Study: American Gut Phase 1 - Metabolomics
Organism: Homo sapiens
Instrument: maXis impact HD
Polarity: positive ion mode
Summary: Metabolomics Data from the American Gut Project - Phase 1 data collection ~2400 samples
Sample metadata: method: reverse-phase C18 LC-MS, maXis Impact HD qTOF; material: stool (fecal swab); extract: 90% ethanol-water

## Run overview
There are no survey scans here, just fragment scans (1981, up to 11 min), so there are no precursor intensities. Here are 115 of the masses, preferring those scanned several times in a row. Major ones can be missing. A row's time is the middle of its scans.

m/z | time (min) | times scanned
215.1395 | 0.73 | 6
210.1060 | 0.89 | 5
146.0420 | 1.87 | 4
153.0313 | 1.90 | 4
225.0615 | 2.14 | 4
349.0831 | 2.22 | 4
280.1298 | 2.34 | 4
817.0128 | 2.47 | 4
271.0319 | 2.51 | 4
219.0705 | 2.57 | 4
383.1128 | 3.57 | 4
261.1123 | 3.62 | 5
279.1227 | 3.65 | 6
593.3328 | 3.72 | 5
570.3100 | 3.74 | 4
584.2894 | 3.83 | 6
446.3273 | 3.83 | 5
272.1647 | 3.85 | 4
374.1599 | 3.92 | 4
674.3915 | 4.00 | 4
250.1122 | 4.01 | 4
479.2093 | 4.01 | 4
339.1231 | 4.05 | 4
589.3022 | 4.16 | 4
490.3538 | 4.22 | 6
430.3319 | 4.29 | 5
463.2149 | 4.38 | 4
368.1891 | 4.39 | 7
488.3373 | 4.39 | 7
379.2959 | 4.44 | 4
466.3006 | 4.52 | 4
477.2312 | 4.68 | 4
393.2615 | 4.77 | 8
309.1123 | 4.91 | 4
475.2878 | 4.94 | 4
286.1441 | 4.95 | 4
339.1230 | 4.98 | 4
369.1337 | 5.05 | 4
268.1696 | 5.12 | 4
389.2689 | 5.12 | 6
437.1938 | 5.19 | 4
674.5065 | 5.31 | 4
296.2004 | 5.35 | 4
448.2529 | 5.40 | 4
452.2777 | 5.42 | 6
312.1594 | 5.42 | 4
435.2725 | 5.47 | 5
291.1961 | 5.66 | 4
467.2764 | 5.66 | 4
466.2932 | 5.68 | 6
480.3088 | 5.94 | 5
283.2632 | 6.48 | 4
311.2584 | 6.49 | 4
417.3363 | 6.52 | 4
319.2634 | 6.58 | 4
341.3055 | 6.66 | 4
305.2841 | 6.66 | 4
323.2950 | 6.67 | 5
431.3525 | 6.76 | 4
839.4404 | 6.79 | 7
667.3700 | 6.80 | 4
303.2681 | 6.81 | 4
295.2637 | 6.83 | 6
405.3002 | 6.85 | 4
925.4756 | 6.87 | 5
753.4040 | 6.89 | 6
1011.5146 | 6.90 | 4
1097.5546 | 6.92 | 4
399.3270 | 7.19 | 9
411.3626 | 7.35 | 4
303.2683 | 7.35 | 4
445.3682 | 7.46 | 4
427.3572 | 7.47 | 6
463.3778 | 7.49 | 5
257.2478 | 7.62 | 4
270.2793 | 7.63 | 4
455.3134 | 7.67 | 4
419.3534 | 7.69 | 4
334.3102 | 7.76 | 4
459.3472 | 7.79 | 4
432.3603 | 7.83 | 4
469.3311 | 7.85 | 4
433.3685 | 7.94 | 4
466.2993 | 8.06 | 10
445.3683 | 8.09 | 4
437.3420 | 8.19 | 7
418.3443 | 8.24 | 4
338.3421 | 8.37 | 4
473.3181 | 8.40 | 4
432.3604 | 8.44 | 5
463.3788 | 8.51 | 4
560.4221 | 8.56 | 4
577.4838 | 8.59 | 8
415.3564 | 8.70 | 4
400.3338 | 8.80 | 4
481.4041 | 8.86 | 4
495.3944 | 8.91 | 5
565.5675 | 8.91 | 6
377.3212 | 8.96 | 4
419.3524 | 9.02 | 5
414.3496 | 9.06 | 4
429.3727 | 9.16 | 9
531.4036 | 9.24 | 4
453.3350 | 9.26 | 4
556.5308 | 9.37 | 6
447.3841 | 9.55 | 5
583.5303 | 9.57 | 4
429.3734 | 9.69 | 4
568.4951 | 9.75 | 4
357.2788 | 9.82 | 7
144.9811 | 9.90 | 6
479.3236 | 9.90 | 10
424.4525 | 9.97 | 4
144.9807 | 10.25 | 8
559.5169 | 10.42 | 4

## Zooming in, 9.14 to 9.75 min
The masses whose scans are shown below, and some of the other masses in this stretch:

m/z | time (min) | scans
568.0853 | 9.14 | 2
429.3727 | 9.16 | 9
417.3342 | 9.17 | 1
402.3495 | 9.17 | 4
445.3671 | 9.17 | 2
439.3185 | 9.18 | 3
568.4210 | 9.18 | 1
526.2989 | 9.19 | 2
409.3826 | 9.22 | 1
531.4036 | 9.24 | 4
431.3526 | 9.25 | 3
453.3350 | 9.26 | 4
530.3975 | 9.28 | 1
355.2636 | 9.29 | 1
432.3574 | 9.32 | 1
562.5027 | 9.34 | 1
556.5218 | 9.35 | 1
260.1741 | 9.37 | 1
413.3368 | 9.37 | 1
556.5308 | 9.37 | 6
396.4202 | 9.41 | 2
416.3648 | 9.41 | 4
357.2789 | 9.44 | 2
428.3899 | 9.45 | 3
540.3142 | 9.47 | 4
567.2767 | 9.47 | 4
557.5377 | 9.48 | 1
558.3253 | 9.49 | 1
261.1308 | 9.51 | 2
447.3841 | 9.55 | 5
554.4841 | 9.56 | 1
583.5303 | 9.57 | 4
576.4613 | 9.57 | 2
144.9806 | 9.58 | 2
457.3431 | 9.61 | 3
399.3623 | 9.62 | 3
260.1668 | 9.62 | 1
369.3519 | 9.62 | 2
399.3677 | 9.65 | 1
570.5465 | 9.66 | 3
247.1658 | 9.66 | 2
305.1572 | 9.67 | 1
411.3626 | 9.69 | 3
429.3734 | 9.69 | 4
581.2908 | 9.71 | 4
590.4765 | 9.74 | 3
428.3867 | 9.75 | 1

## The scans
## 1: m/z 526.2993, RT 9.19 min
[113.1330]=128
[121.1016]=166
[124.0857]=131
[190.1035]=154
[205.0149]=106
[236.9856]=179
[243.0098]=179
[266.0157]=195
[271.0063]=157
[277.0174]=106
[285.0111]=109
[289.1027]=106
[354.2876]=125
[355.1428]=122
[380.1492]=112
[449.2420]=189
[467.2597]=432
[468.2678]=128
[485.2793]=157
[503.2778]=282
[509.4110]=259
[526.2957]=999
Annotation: Small ions: 121.1016 C9H13+, 113.1330 C8H17+. Formula: undetermined. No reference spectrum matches.

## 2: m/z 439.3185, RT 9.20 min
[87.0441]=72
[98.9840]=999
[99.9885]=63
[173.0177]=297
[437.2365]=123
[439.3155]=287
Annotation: Small ions: 87.0441 C4H7O2+. Formula candidates: C22H48O6P+ 0.09. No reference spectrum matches.

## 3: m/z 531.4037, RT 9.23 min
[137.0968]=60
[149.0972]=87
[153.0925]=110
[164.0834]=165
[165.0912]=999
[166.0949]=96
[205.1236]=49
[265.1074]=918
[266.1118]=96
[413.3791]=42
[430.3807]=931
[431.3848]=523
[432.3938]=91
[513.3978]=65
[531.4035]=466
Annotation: Level 3: C33H54O5 | [M+H]+ | vitamin e succinate or isomer | Cc1c(C)c2c(c(C)c1OC(=O)CCC(=O)O)CCC(C)(CCCC(C)CCCC(C)CCCC(C)C)O2 Chain isomers are possible. Class: Prenol lipids.
Fragment ions:
  137.0968 C9H13O+
  149.0972 C10H13O+
  164.0834 C10H12O2+•
  165.0912 C10H13O2+
  265.1074 C14H17O5+
  413.3791 C29H49O+
  430.3807 C29H50O2+•
  531.4035 precursor

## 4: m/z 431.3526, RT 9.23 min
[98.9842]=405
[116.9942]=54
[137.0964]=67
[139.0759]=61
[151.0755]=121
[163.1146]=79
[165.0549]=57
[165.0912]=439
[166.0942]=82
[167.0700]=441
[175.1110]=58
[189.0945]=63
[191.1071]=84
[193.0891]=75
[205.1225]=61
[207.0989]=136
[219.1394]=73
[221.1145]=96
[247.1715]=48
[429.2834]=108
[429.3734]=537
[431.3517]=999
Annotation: Ion formula probably C28H47O3+. This scan alone may not settle the call.

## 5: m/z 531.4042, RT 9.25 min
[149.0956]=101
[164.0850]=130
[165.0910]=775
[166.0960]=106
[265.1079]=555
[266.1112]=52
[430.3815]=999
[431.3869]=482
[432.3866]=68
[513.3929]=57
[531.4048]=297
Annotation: C33H54O5, [M+H]+: vitamin e succinate or an isomer (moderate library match). Cc1c(C)c2c(c(C)c1OC(=O)CCC(=O)O)CCC(C)(CCCC(C)CCCC(C)CCCC(C)C)O2 Chain, branch and double-bond positions are not determined. (Lipids and lipid-like molecules > Prenol lipids).
Fragment ions:
  149.0956 C10H13O+
  165.0910 C10H13O2+
  265.1079 C14H17O5+
  430.3815 C29H50O2+•
  513.3929 C33H53O4+ (H2O lost)

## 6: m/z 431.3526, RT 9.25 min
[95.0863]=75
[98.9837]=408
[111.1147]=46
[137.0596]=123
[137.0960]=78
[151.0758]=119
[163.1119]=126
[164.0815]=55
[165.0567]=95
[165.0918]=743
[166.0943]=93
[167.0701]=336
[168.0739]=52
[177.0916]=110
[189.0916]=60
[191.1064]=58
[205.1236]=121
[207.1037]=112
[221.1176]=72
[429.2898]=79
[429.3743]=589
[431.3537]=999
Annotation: Ion formula probably C28H47O3+. This scan alone may not settle the call. Estimated probability 0.77.
Fragment ions:
  95.0863 C7H11+
  137.0596 C8H9O2+
  137.0960 C9H13O+
  151.0758 C9H11O2+
  163.1119 C11H15O+
  165.0918 C10H13O2+
  167.0701 C9H11O3+
  177.0916 C11H13O2+
  189.0916 C12H13O2+
  191.1064 C12H15O2+
  205.1236 C13H17O2+
  221.1176 C13H17O3+
  431.3537 precursor

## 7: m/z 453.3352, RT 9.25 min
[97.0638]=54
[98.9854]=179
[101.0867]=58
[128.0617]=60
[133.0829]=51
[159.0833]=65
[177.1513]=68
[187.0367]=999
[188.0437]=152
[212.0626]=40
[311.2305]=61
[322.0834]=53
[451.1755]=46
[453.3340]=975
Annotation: Ion formula C30H45O3+; adduct and structure open. This scan alone may not settle the call. Some main peaks are unassigned, so the spectrum may be mixed.

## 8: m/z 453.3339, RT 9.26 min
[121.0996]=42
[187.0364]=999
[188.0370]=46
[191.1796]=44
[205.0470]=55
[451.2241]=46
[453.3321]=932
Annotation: Ion formula probably C28H46NaO3+. Estimated probability 0.58.
Structure candidates for C28H46O3 [M+Na]+, most likely first:
  11% Cc1c(O)cc2c(c1C=O)OC(C)(CCCC(C)CCCC(C)CCCC(C)C)CC2
  10% Cc1cc(O)c(C=O)c2c1OC(C)(CCCC(C)CCCC(C)CCCC(C)C)CC2
  6% CC(=O)c1c(O)ccc2c1OC(C)(CCCC(C)CCCC(C)CCCC(C)C)CC2
  4% CC(=O)c1cc2c(cc1O)OC(C)(CCCC(C)CCCC(C)CCCC(C)C)CC2
  69% something else
Fragment ions:
  187.0364 C9H8NaO3+
  191.1796 C14H23+
  453.3321 precursor

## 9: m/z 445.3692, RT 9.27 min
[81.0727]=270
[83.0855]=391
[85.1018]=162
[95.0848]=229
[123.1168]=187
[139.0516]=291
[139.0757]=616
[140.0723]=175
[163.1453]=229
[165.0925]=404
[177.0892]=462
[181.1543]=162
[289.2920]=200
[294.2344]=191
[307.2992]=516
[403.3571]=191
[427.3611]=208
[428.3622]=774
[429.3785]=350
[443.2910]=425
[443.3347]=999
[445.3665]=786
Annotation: Ion formula probably C29H49O3+. This scan alone may not settle the call.

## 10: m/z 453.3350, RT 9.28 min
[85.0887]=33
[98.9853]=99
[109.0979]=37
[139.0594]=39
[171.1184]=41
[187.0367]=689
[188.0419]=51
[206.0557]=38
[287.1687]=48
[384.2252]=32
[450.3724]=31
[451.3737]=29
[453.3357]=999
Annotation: Ion formula C30H45O3+; adduct and structure open. This scan alone may not settle the call.

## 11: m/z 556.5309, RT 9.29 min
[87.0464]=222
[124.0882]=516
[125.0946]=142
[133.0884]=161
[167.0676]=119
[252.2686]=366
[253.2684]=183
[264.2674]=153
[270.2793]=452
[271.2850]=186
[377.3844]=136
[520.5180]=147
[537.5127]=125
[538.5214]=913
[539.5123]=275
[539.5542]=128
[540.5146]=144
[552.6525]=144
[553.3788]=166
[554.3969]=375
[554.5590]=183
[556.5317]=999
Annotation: A weak lead: Cer 34:0;O3, C34H69NO4, [M+H]+.

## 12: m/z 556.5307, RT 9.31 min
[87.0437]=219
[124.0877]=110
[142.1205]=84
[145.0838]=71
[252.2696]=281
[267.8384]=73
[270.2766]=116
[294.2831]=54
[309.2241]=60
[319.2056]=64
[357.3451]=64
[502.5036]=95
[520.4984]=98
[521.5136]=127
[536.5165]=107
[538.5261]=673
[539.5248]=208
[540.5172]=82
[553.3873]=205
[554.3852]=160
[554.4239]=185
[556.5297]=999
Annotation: Ion formula probably C34H70NO4+.

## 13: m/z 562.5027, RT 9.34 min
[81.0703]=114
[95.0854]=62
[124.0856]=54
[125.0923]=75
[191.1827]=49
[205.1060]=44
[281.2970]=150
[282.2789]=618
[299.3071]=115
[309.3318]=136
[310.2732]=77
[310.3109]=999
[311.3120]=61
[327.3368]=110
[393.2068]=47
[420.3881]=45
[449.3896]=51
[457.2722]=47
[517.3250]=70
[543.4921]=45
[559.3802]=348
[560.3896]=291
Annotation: Small ions: 95.0854 C7H11+, 81.0703 C6H9+. Formula: undetermined. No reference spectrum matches.

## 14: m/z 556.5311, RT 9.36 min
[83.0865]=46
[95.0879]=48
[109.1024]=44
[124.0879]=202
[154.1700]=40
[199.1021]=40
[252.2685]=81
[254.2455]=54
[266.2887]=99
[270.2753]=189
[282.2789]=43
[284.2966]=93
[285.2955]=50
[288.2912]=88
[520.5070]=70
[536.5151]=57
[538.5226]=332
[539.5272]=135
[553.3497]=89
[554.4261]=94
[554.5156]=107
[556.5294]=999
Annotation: A weak lead: Cer 34:0;O3, C34H69NO4, [M+H]+. Estimated probability 0.58.
Fragment ions:
  83.0865 C6H11+
  252.2685 C17H34N+
  282.2789 C18H36NO+
  284.2966 C18H38NO+
  288.2912 C17H38NO2+
  520.5070 C34H66NO2+ (2 H2O lost)
  538.5226 C34H68NO3+ (H2O lost)
  556.5294 precursor

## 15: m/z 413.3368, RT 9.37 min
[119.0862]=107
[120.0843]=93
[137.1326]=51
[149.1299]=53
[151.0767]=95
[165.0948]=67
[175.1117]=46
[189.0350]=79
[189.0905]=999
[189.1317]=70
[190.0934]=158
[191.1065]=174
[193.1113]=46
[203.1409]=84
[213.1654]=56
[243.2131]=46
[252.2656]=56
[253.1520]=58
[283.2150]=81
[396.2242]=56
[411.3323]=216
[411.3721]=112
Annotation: Small ions: 137.1326 C10H17+, 119.0862 C9H11+. Formula candidates: C23H45N2O4+ 0.14. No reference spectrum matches.

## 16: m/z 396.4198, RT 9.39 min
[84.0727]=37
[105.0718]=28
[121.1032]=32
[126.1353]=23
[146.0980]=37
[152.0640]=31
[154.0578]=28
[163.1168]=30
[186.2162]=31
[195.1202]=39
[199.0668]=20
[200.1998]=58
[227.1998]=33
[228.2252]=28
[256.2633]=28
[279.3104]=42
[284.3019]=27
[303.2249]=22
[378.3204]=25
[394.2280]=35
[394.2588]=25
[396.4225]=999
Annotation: Ion formula probably C26H54NO+. This scan alone may not settle the call.

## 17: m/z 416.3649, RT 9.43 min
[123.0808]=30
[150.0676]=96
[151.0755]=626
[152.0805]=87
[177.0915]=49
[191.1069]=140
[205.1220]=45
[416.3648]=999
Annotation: Formula candidates: C24H51NO2P+ 0.08. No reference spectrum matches.

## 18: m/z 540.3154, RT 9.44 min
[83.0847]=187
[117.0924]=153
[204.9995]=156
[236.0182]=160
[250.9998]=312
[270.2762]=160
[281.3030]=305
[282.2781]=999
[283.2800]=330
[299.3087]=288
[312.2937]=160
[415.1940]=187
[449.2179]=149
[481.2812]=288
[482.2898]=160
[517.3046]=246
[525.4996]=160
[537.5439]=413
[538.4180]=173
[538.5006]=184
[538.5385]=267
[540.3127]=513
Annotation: Small ions: 83.0847 C6H11+. Formula: undetermined. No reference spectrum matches.

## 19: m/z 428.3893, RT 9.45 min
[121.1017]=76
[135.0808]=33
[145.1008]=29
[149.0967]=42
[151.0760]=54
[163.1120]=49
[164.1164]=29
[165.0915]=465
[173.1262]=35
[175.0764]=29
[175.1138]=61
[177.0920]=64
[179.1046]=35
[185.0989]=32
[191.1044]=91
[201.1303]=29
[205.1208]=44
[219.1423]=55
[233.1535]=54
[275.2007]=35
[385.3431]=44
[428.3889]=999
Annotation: Small ions: 149.0967 C10H13O+, 145.1008 C11H13+, 135.0808 C9H11O+, 121.1017 C9H13+. Formula: undetermined. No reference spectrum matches.

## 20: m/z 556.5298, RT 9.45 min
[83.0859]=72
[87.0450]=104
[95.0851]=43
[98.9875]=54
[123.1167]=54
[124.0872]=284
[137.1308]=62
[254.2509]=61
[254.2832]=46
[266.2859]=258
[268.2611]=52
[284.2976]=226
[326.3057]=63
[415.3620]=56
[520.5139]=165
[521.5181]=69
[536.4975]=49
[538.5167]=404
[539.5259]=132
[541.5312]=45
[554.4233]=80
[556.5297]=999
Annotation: A weak lead: Cer 34:0;O3, C34H69NO4, [M+H]+. Estimated probability 0.58.
Fragment ions:
  83.0859 C6H11+
  87.0450 C4H7O2+
  95.0851 C7H11+
  123.1167 C9H15+
  254.2832 C17H36N+
  266.2859 C18H36N+
  326.3057 C20H40NO2+
  538.5167 C34H68NO3+ (H2O lost)
  556.5297 precursor

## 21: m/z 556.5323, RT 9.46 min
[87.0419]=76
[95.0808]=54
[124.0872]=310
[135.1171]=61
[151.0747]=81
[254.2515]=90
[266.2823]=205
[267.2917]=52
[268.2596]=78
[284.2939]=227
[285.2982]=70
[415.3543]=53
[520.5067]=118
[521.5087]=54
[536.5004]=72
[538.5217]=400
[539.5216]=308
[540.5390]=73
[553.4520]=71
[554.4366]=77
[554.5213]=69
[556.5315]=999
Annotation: C34H70NO4+; most likely C34H69NO4 as [M+H]+. No structure assigned.

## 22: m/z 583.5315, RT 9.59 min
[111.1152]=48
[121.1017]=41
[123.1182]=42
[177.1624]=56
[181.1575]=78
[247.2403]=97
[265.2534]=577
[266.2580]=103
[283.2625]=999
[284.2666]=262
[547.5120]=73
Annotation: C36H71O5+; most likely C36H70O5 as [M+H]+. No structure assigned. Estimated probability 0.95. Likely class: Fatty Acyls.
Structure candidates for C36H70O5 [M+H]+, most likely first:
  13% 12-(12-hydroxyoctadecanoyloxy)octadecanoic acid, CCCCCCC(O)CCCCCCCCCCC(=O)OC(CCCCCC)CCCCCCCCCCC(=O)O
  6% 12-(7-hydroxyoctadecanoyloxy)octadecanoic acid, CCCCCCCCCCCC(O)CCCCCC(=O)OC(CCCCCC)CCCCCCCCCCC(=O)O
  81% something else
Fragment ions:
  121.1017 C9H13+
  265.2534 C18H33O+
  283.2625 C18H35O2+
  547.5120 C36H67O3+ (2 H2O lost)

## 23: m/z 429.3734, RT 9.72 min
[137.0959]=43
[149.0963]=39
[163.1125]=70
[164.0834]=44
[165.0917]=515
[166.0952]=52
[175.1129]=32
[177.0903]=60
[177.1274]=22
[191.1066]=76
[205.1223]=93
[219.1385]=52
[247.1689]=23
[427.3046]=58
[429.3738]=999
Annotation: Ion formula C29H49O2+; adduct and structure open. Estimated probability 0.98. Likely class: Prenol lipids.
Fragment ions:
  137.0959 C9H13O+
  149.0963 C10H13O+
  163.1125 C11H15O+
  165.0917 C10H13O2+
  175.1129 C12H15O+
  177.0903 C11H13O2+
  177.1274 C12H17O+
  191.1066 C12H15O2+
  205.1223 C13H17O2+
  219.1385 C14H19O2+
  247.1689 C16H23O2+
  429.3738 precursor

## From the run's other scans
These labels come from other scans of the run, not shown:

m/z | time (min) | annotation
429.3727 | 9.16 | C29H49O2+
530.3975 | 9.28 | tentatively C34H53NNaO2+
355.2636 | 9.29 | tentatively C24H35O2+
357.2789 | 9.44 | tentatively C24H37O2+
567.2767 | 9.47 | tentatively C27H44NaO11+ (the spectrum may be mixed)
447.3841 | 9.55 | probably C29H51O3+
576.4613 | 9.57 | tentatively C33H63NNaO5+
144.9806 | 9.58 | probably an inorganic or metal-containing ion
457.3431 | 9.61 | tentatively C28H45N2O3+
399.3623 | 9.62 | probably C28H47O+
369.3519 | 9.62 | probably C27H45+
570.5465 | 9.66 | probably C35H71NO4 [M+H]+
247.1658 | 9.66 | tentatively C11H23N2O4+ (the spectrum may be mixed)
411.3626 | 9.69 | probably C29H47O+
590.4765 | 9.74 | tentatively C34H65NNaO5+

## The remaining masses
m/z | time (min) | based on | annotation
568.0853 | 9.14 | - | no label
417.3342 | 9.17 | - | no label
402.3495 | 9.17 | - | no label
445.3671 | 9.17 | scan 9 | tentatively C29H49O3+
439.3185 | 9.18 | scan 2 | no label
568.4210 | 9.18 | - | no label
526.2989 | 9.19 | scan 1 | no label
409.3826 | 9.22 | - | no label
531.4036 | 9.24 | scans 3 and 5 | tentatively vitamin e succinate or an isomer, C33H54O5 [M+H]+
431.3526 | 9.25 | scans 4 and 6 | tentatively C28H47O3+
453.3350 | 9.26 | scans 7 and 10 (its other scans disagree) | probably C30H45O3+ (the spectrum may be mixed)
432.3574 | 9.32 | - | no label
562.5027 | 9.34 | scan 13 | no label
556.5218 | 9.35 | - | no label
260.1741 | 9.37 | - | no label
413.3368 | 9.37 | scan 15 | no label
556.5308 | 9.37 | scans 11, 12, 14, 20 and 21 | tentatively Cer 34:0;O3, C34H69NO4 [M+H]+
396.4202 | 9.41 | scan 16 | tentatively C26H54NO+
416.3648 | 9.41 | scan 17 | no label
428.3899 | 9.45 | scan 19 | no label
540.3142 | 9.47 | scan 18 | no label
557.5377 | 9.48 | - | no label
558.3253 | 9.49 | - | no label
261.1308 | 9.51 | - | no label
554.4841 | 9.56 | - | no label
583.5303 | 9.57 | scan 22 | probably C36H70O5 [M+H]+
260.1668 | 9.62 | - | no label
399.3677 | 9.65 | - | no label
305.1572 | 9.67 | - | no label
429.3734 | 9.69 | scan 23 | C29H49O2+
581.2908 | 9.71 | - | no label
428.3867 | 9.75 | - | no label